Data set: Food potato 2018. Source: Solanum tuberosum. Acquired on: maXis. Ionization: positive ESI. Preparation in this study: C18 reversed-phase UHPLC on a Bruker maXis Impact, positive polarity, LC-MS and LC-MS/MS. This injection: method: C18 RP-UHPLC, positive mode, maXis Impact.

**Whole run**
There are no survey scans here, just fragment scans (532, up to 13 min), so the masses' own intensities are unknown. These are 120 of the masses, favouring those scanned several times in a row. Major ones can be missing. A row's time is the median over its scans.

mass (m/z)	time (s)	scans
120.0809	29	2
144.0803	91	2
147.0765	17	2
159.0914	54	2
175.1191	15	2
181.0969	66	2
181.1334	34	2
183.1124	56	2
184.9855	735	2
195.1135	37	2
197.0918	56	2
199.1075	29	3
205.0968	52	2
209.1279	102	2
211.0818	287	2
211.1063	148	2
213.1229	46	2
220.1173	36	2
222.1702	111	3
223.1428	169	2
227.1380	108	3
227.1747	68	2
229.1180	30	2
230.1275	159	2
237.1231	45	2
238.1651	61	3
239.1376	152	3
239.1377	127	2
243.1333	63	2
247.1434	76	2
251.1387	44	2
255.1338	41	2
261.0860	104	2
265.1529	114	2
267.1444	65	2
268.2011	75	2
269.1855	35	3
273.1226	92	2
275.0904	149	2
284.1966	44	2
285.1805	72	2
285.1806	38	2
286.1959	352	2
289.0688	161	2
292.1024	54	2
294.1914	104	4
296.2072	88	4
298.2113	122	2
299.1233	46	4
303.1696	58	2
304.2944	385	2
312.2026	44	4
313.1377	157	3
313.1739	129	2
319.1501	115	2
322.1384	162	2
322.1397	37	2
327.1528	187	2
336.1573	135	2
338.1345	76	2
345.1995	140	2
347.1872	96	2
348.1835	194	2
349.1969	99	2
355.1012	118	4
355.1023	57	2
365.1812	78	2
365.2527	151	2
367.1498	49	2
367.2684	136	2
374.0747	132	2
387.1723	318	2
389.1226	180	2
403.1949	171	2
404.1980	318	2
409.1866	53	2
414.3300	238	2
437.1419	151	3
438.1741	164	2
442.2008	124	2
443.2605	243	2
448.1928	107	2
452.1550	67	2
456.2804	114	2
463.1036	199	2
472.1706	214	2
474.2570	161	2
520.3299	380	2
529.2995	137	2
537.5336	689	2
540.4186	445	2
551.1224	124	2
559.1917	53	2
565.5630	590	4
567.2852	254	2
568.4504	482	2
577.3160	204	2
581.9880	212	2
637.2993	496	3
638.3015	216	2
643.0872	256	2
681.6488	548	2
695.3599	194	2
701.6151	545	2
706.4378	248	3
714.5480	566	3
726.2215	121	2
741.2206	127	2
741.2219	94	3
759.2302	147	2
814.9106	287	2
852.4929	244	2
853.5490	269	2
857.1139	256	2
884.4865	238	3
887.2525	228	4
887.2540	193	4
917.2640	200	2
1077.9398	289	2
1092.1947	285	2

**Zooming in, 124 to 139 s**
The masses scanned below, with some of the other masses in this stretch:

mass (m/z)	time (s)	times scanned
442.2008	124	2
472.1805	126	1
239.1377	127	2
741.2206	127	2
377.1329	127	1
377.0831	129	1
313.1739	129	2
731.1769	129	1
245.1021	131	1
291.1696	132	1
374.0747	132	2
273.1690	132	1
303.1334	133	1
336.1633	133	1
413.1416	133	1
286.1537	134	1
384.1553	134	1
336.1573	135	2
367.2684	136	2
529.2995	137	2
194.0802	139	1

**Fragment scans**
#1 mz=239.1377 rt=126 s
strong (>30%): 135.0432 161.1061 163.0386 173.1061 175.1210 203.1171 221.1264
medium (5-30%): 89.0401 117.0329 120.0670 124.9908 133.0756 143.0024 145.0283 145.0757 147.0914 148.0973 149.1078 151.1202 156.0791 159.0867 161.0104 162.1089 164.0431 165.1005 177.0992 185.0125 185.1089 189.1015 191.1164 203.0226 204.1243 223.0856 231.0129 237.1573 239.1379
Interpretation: C12H19N2O3+; most likely C12H18N2O3 as [M+H]+. No structure assigned. Confidence 0.92.
Fragment ions: 117.0329 C8H5O+; 133.0756 C8H9N2+; 135.0432 C8H7O2+; 145.0757 C9H9N2+; 147.0914 C9H11N2+; 148.0973 C6H14NO3+; 149.1078 C9H13N2+; 161.1061 C10H13N2+; 173.1061 C11H13N2+; 189.1015 C11H13N2O+; 191.1164 C11H15N2O+; 203.1171 C12H15N2O+; 239.1379 C12H19N2O3+ precursor
Chance of each structure for C12H18N2O3 [M+H]+: OCC(O)C(O)Cc1cnc2c(n1)CCCC2 (in silico): 13%; Cc1cc(C2CC(O)C(CO)O2)c(C)nc1N: 4%; something else: 83%

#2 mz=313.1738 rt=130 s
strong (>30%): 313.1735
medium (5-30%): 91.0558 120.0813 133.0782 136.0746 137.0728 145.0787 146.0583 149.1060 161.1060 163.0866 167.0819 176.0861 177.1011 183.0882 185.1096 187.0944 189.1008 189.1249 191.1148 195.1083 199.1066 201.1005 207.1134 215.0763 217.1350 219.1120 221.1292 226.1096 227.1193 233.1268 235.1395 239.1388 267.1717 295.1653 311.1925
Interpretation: Tentative composition C15H25N2O5+. This scan alone may not settle the call. Confidence 0.65.
Fragment ions: 120.0813 C8H10N+; 136.0746 C8H10NO+; 149.1060 C9H13N2+; 161.1060 C10H13N2+; 163.0866 C9H11N2O+; 167.0819 C8H11N2O2+; 177.1011 C10H13N2O+; 199.1066 C9H15N2O3+; 201.1005 C12H13N2O+; 207.1134 C11H15N2O2+; 217.1350 C13H17N2O+; 219.1120 C12H15N2O2+; 221.1292 C12H17N2O2+; 227.1193 C14H15N2O+; 233.1268 C13H17N2O2+; 239.1388 C12H19N2O3+; 267.1717 C14H23N2O3+; 295.1653 C15H23N2O4+; 313.1735 C15H25N2O5+ precursor

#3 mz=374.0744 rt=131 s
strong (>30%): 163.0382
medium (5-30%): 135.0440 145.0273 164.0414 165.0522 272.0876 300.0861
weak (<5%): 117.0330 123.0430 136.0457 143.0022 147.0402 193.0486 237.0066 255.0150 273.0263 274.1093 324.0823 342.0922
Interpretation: Candidate ion formulas, none certain: C15H15F3N3O3S+, score 0.70; C13H17N3O8P+, score 0.11. The first would be C15H14F3N3O3S as [M+H]+. Under C15H15F3N3O3S+: assigned product ions: 300.0861 C14H13F3NO3+, 145.0273 C9H5O2+, 117.0330 C8H5O+.

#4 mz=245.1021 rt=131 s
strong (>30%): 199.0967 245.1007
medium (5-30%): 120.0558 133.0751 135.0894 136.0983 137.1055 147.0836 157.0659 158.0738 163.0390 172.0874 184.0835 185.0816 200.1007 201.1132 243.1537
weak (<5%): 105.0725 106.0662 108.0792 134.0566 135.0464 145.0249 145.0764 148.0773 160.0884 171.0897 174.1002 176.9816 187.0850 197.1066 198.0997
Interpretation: Candidate ion formulas, none certain: C11H17O6+, score 0.69; C12H13N4O2+, score 0.18. The first would be C11H16O6 as [M+H]+. Under C11H17O6+: assigned product ions: 201.1132 C10H17O4+, 199.0967 C10H15O4+, 185.0816 C9H13O4+, 163.0390 C9H7O3+. Losses from the precursor: CH2O2 to 199.0967.

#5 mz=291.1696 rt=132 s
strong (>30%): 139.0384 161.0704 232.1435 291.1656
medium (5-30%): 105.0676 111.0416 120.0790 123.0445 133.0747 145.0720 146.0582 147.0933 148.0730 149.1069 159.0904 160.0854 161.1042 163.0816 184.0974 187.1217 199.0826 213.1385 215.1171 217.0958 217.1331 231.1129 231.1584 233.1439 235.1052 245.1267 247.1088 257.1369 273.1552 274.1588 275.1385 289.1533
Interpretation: C16H23N2O3+; most likely C16H22N2O3 as [M+H]+. No structure assigned. Confidence 0.86.
Fragment ions: 123.0445 C7H7O2+; 133.0747 C8H9N2+; 139.0384 C7H7O3+; 149.1069 C9H13N2+; 159.0904 C10H11N2+; 161.0704 C9H9N2O+; 184.0974 C9H14NO3+; 187.1217 C12H15N2+; 213.1385 C14H17N2+; 215.1171 C13H15N2O+; 217.0958 C12H13N2O2+; 217.1331 C13H17N2O+; 231.1129 C13H15N2O2+; 245.1267 C14H17N2O2+; 247.1088 C13H15N2O3+; 275.1385 C15H19N2O3+

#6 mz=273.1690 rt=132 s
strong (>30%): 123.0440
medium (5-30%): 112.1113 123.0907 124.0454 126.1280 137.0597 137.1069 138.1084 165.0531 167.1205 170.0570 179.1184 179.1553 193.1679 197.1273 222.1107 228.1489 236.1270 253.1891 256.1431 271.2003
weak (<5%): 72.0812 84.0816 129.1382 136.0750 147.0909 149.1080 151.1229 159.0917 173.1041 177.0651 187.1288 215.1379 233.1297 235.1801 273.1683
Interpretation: Low-mass fragments fit 137.1069 C8H13N2+, 126.1280 C8H16N+, 112.1113 C7H14N+.

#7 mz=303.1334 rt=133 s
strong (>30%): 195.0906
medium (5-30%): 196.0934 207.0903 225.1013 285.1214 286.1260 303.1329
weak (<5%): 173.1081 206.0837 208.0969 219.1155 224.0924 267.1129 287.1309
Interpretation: Tentatively Aspergillspin B, OCC(O)C(O)CC(O)c1nccc2c1[nH]c1ccccc12 (C16H18N2O4, [M+H]+). Confidence 0.61.
Fragment ions: 195.0906 C13H11N2+; 207.0903 C14H11N2+; 224.0924 C11H14NO4+; 225.1013 C14H13N2O+; 285.1214 C16H17N2O3+; 303.1329 C16H19N2O4+ precursor
Chance of each structure for C16H18N2O4 [M+H]+: Aspergillspin B, OCC(O)C(O)CC(O)c1nccc2c1[nH]c1ccccc12: 61%; something else: 39%

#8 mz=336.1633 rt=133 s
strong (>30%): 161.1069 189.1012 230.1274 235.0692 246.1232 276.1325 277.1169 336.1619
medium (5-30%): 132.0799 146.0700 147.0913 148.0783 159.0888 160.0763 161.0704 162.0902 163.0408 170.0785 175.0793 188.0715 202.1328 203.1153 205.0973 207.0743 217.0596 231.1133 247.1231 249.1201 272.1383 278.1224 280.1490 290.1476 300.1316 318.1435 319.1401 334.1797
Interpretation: Reads as calcium adduct ion (CaC17H28O4+). Confidence 0.67.

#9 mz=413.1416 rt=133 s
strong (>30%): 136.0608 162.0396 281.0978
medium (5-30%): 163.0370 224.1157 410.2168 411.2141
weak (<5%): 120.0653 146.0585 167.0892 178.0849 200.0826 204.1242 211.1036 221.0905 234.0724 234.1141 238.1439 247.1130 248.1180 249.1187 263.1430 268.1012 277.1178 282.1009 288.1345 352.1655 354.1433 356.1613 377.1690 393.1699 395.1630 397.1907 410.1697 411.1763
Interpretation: [M+H]+ of C15H20N6O8, probably N6-Threonylcarbamoyladenosine, CC(O)C(NC(=O)Nc1ncnc2c1ncn2C1OC(CO)C(O)C1O)C(=O)O. Confidence 0.75.
Fragment ions: 120.0653 C4H10NO3+ from *NC(C(=O)O)C(C)O
Chance of each structure for C15H20N6O8 [M+H]+: N6-Threonylcarbamoyladenosine, CC(O)C(NC(=O)Nc1ncnc2c1ncn2C1OC(CO)C(O)C1O)C(=O)O: 75%; something else: 25%

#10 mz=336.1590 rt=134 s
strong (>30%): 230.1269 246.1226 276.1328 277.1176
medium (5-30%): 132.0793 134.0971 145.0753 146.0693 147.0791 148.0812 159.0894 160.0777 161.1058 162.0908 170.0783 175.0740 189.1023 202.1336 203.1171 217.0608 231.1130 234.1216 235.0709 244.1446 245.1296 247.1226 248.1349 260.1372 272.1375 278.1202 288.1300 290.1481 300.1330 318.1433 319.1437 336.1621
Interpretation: Reads as calcium adduct ion (CaC17H28O4+). Confidence 0.67.

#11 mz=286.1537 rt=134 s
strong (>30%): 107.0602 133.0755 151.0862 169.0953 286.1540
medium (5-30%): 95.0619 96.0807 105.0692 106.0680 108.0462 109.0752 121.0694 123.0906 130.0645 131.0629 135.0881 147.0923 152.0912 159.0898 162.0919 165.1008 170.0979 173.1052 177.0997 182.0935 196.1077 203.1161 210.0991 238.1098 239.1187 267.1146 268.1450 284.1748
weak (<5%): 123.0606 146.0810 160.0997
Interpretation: C16H20N3O2+; most likely C16H19N3O2 as [M+H]+. No structure assigned. Confidence 0.82.
Fragment ions: 96.0807 C6H10N+; 105.0692 C8H9+; 107.0602 C6H7N2+; 109.0752 C6H9N2+; 123.0906 C7H11N2+; 130.0645 C9H8N+; 133.0755 C8H9N2+; 147.0923 C9H11N2+; 151.0862 C8H11N2O+; 162.0919 C10H12NO+; 165.1008 C9H13N2O+; 182.0935 C8H12N3O2+; 196.1077 C9H14N3O2+; 203.1161 C12H15N2O+; 239.1187 C15H15N2O+; 268.1450 C16H18N3O+; 286.1540 C16H20N3O2+ precursor

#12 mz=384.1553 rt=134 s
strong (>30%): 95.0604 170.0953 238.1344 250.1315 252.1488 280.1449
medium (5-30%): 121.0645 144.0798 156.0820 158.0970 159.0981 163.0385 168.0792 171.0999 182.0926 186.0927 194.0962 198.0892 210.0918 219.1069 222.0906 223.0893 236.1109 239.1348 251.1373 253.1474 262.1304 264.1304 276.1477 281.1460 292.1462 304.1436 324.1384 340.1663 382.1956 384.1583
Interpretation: Reads as calcium adduct ion (CaC16H28N2O6+). Confidence 0.57.

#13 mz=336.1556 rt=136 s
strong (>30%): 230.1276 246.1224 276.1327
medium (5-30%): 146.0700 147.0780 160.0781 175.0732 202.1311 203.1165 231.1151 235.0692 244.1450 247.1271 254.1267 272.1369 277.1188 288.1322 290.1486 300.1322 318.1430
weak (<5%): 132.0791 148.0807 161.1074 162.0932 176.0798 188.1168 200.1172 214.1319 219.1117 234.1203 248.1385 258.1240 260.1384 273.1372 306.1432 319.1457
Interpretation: Candidate ion formulas, none certain: C16H22N3O5+, score 0.66. The first would be C16H21N3O5 as [M+H]+. Under C16H22N3O5+: assigned product ions: 318.1430 C16H20N3O4+, 300.1322 C16H18N3O3+, 290.1486 C15H20N3O3+, 288.1322 C15H18N3O3+, 277.1188 C14H17N2O4+, 276.1327 C14H18N3O3+, 260.1384 C14H18N3O2+, 258.1240 C14H16N3O2+, 254.1267 C15H16N3O+, 248.1385 C13H18N3O2+, 246.1224 C13H16N3O2+, 244.1450 C14H18N3O+, 235.0692 C11H11N2O4+, 230.1276 C13H16N3O+, 214.1319 C13H16N3+, 203.1165 C12H15N2O+, 200.1172 C12H14N3+, 188.1168 C11H14N3+, 146.0700 C8H8N3+.

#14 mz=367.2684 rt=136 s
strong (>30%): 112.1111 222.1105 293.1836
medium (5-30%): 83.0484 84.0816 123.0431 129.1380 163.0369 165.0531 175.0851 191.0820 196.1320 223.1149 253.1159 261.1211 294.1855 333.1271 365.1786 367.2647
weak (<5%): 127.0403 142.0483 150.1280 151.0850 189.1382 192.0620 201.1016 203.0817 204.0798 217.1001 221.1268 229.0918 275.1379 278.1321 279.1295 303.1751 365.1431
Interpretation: Tentatively NCCCNCCCCNCCCNC(=O)CCc1ccc(O)c(O)c1 or a related isomer (C19H34N4O3, [M+H]+). Confidence 0.52.
Fragment ions: 83.0484 C5H7O+; 84.0816 C5H10N+; 112.1111 C7H14N+; 123.0431 C7H7O2+; 129.1380 C7H17N2+; 150.1280 C10H16N+; 175.0851 C10H11N2O+; 189.1382 C12H17N2+; 191.0820 C10H11N2O2+; 196.1320 C11H18NO2+; 201.1016 C12H13N2O+; 293.1836 C16H25N2O3+
Chance of each structure for C19H34N4O3 [M+H]+: NCCCNCCCCNCCCNC(=O)CCc1ccc(O)c(O)c1: 46%; NCCCNCCCCN(CCCN)C(=O)CCc1ccc(O)c(O)c1: 5%; something else: 49%

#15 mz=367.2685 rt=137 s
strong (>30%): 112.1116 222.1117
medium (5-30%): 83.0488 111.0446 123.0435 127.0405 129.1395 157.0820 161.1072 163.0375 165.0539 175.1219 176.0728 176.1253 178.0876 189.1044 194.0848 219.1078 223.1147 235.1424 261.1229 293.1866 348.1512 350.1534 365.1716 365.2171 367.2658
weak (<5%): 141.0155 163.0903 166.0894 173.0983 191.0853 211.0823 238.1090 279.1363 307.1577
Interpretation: C19H35N4O3+; most likely C19H34N4O3 as [M+H]+. No structure assigned. Confidence 0.88.
Fragment ions: 83.0488 C5H7O+; 111.0446 C6H7O2+; 112.1116 C7H14N+; 123.0435 C7H7O2+; 129.1395 C7H17N2+; 161.1072 C10H13N2+; 165.0539 C9H9O3+; 175.1219 C11H15N2+; 191.0853 C15H11+; 211.0823 C8H11N4O3+; 222.1117 C12H16NO3+; 235.1424 C13H19N2O2+; 293.1866 C16H25N2O3+; 367.2658 C19H35N4O3+ precursor
Chance of each structure for C19H34N4O3 [M+H]+: NCCCNCCCCNCCCNC(=O)CCc1ccc(O)c(O)c1: 38%; NCCCNCCCCN(CCCN)C(=O)CCc1ccc(O)c(O)c1: 7%; COc1ccc(OC)c(C(=O)NCCCNCCCCNCCCN)c1: 6%; something else: 49%

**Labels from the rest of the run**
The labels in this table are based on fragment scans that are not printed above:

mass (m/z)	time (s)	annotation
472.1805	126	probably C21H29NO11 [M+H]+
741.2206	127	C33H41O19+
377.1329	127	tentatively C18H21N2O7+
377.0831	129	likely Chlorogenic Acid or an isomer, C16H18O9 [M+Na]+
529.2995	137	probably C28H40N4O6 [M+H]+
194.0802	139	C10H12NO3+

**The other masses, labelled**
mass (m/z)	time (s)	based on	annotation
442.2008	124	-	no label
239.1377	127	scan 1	probably C12H18N2O3 [M+H]+
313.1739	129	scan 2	tentatively C15H25N2O5+
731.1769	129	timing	probably [2M+Na]+ of the molecule that gives 377.0831 (likely Chlorogenic Acid or an isomer)
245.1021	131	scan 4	no label
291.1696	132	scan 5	probably C16H22N2O3 [M+H]+
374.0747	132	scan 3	no label
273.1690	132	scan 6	no label
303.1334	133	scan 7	tentatively Aspergillspin B, C16H18N2O4 [M+H]+
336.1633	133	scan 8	probably a calcium adduct ion
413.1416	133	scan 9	likely N6-Threonylcarbamoyladenosine, C15H20N6O8 [M+H]+
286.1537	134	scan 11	probably C16H19N3O2 [M+H]+
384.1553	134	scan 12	probably a calcium adduct ion
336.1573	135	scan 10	probably a calcium adduct ion
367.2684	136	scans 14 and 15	tentatively NCCCNCCCCNCCCNC(=O)CCc1ccc(O)c(O)c1 or an isomer, C19H34N4O3 [M+H]+

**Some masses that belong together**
- At 129 s, 2 masses probably come from one molecule, likely Chlorogenic Acid or an isomer (C16H18O9): 377.0831 [M+Na]+ and 731.1769 [2M+Na]+.